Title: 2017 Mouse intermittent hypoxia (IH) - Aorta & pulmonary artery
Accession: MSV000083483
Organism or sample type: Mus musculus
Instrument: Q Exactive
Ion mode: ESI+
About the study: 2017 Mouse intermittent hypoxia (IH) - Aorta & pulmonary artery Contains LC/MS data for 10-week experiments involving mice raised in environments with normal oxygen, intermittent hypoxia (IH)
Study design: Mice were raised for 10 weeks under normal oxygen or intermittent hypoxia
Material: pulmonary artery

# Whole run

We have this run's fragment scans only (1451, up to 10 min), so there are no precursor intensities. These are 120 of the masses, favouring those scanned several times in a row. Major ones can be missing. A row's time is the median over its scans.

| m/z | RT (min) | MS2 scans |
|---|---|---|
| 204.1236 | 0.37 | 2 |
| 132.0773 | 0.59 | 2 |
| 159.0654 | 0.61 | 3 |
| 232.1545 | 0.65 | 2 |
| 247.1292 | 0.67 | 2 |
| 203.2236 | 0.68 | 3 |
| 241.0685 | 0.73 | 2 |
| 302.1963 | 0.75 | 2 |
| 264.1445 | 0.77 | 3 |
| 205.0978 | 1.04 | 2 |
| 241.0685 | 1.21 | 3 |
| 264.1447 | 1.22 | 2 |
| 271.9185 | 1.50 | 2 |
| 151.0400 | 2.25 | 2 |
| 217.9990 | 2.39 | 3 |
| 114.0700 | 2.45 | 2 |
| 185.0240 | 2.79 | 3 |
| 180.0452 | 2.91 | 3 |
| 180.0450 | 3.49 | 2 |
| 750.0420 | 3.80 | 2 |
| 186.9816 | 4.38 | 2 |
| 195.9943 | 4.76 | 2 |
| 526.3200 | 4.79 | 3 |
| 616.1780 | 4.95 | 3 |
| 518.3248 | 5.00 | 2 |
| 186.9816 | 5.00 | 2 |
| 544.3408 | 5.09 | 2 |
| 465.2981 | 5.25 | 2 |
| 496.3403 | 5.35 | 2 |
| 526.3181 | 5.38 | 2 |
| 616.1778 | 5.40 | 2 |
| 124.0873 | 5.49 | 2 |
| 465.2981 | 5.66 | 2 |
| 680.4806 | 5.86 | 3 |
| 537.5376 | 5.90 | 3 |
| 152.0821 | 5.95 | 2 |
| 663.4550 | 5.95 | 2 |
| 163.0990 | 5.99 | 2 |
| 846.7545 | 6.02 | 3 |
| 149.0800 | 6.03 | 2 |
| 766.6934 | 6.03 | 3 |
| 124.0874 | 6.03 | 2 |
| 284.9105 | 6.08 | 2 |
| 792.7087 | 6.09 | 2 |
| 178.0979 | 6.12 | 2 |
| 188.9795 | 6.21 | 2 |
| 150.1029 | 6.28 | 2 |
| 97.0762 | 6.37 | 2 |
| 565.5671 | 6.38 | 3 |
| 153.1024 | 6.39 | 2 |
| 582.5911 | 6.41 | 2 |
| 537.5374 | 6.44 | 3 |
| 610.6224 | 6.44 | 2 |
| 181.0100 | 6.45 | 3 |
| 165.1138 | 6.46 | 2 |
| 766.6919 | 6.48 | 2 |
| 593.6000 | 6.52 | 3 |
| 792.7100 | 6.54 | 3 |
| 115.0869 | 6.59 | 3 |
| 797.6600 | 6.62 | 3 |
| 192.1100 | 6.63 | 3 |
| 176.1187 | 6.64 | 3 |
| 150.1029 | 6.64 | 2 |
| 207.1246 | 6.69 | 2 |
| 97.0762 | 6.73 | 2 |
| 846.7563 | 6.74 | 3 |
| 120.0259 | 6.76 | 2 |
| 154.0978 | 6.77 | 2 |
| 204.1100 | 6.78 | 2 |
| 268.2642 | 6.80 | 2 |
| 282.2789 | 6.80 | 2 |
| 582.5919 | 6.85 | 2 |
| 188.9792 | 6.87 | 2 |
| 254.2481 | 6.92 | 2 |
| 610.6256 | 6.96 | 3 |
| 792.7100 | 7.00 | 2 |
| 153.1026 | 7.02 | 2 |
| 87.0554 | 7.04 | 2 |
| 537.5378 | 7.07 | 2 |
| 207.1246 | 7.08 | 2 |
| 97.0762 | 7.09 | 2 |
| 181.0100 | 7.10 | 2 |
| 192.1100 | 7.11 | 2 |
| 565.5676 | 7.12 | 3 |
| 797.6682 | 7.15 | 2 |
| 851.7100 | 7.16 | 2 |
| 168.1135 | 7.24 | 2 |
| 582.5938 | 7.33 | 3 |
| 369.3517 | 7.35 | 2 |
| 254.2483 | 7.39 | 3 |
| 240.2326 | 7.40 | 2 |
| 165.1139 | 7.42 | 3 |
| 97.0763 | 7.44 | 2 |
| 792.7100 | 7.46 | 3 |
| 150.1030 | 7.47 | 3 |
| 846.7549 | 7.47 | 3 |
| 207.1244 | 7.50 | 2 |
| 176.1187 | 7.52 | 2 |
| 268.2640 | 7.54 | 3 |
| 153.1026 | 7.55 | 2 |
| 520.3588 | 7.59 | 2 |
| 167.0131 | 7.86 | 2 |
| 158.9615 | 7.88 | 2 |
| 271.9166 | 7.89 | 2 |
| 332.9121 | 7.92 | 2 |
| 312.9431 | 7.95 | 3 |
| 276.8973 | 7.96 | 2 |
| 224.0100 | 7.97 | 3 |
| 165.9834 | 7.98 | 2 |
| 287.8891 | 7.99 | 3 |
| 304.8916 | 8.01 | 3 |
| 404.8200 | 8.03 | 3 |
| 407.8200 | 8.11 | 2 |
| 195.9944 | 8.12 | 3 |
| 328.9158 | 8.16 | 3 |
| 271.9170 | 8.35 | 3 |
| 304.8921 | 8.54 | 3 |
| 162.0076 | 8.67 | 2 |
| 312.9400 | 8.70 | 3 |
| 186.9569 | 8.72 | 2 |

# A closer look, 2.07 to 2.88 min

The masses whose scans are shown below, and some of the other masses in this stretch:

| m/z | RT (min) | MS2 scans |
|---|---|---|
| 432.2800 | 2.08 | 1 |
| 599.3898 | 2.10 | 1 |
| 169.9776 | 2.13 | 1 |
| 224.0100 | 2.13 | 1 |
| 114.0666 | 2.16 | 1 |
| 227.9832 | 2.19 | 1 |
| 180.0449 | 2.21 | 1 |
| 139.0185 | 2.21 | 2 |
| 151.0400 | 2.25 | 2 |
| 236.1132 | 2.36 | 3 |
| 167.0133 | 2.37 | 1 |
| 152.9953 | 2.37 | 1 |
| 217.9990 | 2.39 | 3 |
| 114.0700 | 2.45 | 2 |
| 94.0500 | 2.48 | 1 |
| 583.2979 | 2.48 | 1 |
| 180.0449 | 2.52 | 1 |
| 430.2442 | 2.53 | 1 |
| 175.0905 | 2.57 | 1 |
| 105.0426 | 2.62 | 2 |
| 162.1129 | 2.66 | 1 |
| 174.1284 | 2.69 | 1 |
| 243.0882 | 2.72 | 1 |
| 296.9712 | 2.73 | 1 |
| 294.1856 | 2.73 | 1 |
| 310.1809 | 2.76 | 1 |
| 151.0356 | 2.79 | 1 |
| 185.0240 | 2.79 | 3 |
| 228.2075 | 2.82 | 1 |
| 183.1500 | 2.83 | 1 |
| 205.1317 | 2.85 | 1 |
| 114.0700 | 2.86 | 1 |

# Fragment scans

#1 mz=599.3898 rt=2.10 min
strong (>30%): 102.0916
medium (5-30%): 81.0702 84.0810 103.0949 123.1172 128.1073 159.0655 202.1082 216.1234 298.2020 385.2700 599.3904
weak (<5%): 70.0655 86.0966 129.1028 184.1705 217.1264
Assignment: Formula candidates: C31H55N2O9+ 0.25. Fragments with one fitting formula: 128.1073 C7H14NO+, 123.1172 C9H15+, 102.0916 C5H12NO+, 84.0810 C5H10N+, 81.0702 C6H9+.

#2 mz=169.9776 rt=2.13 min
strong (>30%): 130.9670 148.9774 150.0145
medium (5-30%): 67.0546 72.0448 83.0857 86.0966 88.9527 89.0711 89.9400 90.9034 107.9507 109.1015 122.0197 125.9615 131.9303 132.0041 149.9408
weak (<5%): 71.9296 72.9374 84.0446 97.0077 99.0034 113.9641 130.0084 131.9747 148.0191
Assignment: Likely inorganic or metal-containing ion. This scan alone may not settle the call. Confidence 0.78.

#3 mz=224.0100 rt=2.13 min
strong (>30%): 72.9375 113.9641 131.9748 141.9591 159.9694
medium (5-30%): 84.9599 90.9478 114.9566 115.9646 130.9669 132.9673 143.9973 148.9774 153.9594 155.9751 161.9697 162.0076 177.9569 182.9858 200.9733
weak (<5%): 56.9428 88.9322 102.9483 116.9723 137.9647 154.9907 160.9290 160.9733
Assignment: Likely inorganic or metal-containing ion. Confidence 0.80.

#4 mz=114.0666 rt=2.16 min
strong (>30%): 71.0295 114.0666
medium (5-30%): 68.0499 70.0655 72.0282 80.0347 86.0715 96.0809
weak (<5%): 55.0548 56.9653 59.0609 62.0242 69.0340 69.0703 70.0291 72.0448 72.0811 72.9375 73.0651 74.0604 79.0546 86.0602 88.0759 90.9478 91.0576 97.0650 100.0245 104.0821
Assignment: Ion formula probably C4H8N3O+. This spectrum alone may not be enough to confirm it.

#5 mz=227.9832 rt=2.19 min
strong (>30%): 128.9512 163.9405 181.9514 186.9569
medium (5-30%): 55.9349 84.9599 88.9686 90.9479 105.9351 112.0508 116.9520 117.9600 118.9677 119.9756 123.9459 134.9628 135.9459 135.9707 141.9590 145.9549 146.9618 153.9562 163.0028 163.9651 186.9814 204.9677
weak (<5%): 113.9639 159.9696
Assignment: Likely inorganic or metal-containing ion. Confidence 0.80.

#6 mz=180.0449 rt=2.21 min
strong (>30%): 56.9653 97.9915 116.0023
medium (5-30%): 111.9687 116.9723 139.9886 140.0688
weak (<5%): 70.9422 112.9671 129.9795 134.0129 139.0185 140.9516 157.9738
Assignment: Probably not a sample metabolite as such: calcium adduct ion, CaC6H10N3O+. Confidence 0.52.

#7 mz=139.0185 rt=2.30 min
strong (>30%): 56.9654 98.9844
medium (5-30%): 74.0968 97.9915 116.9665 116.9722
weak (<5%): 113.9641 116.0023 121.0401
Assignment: Likely inorganic or metal-containing ion. This scan alone may not settle the call. Confidence 0.76.

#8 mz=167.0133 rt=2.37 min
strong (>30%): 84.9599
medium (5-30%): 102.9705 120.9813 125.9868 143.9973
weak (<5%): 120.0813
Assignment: Likely inorganic or metal-containing ion. Confidence 0.80.

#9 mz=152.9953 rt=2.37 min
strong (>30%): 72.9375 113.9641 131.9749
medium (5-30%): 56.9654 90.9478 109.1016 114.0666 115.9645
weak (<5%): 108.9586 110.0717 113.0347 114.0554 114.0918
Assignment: Likely inorganic or metal-containing ion. Confidence 0.80.

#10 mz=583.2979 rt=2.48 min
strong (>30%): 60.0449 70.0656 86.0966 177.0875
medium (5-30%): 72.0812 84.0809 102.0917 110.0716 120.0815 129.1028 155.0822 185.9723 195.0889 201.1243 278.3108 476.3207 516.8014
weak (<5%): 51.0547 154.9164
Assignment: Formula candidates: C27H43N4O10+ 0.10. Fragments with one fitting formula: 155.0822 C7H11N2O2+, 129.1028 C6H13N2O+, 120.0815 C8H10N+, 110.0716 C5H8N3+, 102.0917 C5H12NO+, 86.0966 C5H12N+, 84.0809 C5H10N+, 72.0812 C4H10N+, 70.0656 C4H8N+, 60.0449 C2H6NO+.

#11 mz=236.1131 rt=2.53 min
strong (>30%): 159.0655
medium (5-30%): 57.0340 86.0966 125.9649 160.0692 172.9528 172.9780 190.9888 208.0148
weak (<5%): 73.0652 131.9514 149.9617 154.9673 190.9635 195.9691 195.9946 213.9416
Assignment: Likely triacetin, CC(=O)OCC(COC(C)=O)OC(C)=O (C9H14O6, [M+NH4]+). Confidence 0.81. Class: Glycerolipids.
Peak formulas, by exact mass: m/z 159.0655 C7H11O4+ loss of C2H7NO2 | m/z 73.0652 C4H9O+ | m/z 57.0340 C3H5O+
Candidates for C9H14O6 [M+NH4]+, with the chance of each: triacetin, CC(=O)OCC(COC(C)=O)OC(C)=O, p=0.81 | 1,1-diacetyloxypropan-2-yl acetate, CC(=O)OC(C)C(OC(C)=O)OC(C)=O, p=0.04 | other, p=0.15

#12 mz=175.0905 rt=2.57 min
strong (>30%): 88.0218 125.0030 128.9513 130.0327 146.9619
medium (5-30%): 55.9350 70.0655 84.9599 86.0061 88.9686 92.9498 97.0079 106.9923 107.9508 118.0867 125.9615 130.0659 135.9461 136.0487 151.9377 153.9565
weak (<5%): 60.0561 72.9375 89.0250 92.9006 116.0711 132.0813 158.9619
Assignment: Neutral losses: C2H7N to 130.0327. Fragments with one fitting formula: 70.0655 C4H8N+.

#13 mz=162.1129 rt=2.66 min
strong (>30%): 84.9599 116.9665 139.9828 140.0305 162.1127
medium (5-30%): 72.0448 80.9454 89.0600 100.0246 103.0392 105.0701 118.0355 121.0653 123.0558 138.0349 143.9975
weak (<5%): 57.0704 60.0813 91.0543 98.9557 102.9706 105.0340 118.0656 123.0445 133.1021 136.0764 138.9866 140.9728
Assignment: The ion is C7H16NO3+. Much of the strong signal is not assigned to this ion.

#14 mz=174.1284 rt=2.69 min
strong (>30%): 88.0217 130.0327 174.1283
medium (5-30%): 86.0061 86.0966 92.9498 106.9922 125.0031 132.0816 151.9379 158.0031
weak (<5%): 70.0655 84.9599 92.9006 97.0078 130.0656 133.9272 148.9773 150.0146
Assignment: Neutral losses: C3H6 to 132.0816. Fragments with one fitting formula: 132.0816 C9H10N+.

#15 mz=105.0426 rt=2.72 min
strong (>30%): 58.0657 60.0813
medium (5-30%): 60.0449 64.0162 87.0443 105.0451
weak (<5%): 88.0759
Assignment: The ion is C4H6N2Na+. This ion alone may not settle the call.

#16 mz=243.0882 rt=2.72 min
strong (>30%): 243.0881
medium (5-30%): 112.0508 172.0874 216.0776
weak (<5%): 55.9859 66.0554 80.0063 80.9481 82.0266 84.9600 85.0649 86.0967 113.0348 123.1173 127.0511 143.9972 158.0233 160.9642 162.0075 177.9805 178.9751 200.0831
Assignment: Tentatively lumichrome, Cc1cc2nc3[nH]c(=O)[nH]c(=O)c3nc2cc1C (C12H10N4O2, [M+H]+). Confidence 0.62. Class: Pteridines and derivatives.
Peak formulas, by exact mass: m/z 243.0881 C12H11N4O2+ precursor | m/z 216.0776 C11H10N3O2+ loss of HCN | m/z 200.0831 C11H10N3O+ loss of HNCO | m/z 172.0874 C10H10N3+ loss of C2HNO2 | m/z 127.0511 C5H7N2O2+ | m/z 113.0348 C4H5N2O2+ | m/z 112.0508 C4H6N3O+
Candidates for C12H10N4O2 [M+H]+, with the chance of each: lumichrome, Cc1cc2nc3[nH]c(=O)[nH]c(=O)c3nc2cc1C, p=0.62 | 7,9-dimethyl-1H-benzo[g]pteridine-2,4-dione, Cc1cc(C)c2nc3[nH]c(=O)[nH]c(=O)c3nc2c1, p=0.03 | other, p=0.35

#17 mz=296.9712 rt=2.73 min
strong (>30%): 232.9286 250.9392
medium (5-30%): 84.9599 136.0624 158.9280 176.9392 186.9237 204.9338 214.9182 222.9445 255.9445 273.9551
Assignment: Likely inorganic or metal-containing ion. Confidence 0.80.

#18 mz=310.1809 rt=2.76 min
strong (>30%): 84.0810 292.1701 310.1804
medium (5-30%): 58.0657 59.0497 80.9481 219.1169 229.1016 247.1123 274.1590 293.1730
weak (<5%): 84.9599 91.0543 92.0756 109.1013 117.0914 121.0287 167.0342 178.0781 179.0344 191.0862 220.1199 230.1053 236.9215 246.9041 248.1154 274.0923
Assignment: The ion is C20H24NO2+. Confidence 1.00.
Peak formulas, by exact mass: m/z 310.1804 C20H24NO2+ precursor | m/z 292.1701 C20H22NO+ loss of H2O | m/z 274.1590 C20H20N+ loss of 2 H2O | m/z 247.1123 C18H15O+ | m/z 229.1016 C18H13+ | m/z 219.1169 C17H15+ loss of C3H9NO2 | m/z 191.0862 C15H11+ | m/z 121.0287 C7H5O2+ | m/z 91.0543 C7H7+ | m/z 84.0810 C5H10N+ | m/z 59.0497 C3H7O+ | m/z 58.0657 C3H8N+

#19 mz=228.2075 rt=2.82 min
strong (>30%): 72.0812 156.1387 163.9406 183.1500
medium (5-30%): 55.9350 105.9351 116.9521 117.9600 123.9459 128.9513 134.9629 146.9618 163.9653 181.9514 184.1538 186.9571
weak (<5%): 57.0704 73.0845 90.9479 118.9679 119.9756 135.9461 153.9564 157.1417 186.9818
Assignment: Ion formula probably C12H26N3O+. This scan alone may not settle the call. Confidence 0.90.
Peak formulas, by exact mass: m/z 183.1500 C10H19N2O+ loss of C2H7N | m/z 156.1387 C9H18NO+ loss of C3H8N2 | m/z 72.0812 C4H10N+ | m/z 57.0704 C4H9+

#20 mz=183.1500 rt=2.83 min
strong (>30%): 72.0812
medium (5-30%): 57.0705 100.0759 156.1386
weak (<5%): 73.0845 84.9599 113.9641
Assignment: The ion is C10H19N2O+. Confidence 1.00.
Peak formulas, by exact mass: m/z 156.1386 C9H18NO+ loss of HCN | m/z 100.0759 C5H10NO+ loss of C5H9N | m/z 72.0812 C4H10N+ | m/z 57.0705 C4H9+

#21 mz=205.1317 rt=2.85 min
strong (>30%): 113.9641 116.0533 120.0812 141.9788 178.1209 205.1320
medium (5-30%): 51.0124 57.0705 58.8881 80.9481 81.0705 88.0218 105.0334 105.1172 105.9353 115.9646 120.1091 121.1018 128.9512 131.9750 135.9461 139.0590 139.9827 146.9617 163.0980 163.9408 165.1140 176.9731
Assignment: The ion is C10H18N2NaO+. This scan alone may not settle the call. Much of the strong signal is not assigned to this ion.

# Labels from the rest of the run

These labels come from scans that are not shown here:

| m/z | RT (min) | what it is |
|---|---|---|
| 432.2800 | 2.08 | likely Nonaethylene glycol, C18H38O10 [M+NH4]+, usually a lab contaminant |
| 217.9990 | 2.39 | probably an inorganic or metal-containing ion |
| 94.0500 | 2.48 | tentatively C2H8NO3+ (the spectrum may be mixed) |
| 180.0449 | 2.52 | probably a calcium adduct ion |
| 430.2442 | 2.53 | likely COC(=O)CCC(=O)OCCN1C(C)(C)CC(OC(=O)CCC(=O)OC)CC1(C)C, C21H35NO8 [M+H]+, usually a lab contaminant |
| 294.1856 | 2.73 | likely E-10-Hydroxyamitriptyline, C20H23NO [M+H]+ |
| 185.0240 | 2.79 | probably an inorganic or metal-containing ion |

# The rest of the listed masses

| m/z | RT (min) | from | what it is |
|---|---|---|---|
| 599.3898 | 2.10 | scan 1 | unassigned |
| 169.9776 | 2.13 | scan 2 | probably an inorganic or metal-containing ion |
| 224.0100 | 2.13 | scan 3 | probably an inorganic or metal-containing ion |
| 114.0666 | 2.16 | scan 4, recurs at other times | tentatively C4H8N3O+ (perhaps background, or a peak's tail) |
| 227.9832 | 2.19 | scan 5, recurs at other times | probably an inorganic or metal-containing ion (perhaps background, or a peak's tail) |
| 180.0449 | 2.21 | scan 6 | probably a calcium adduct ion |
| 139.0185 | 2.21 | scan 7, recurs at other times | probably an inorganic or metal-containing ion (perhaps background, or a peak's tail) |
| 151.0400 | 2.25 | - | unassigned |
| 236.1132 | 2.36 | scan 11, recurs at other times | likely triacetin, C9H14O6 [M+NH4]+ (perhaps background, or a peak's tail) |
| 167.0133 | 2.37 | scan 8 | probably an inorganic or metal-containing ion |
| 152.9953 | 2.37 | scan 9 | probably an inorganic or metal-containing ion |
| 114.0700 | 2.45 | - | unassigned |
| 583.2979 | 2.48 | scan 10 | unassigned |
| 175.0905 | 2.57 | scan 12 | unassigned |
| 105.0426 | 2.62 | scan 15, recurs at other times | probably C4H6N2Na+ (perhaps background, or a peak's tail) |
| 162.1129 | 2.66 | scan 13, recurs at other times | probably C7H16NO3+ (the spectrum may be mixed) (perhaps background, or a peak's tail) |
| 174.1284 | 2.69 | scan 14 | unassigned |
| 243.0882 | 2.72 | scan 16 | tentatively lumichrome, C12H10N4O2 [M+H]+ |
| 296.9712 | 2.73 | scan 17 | probably an inorganic or metal-containing ion |
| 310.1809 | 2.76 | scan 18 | C20H24NO2+ |
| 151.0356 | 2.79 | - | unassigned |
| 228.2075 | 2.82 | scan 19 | tentatively C12H26N3O+ |
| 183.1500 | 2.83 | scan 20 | C10H19N2O+ |
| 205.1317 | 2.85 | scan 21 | probably C10H18N2NaO+ (the spectrum may be mixed) |
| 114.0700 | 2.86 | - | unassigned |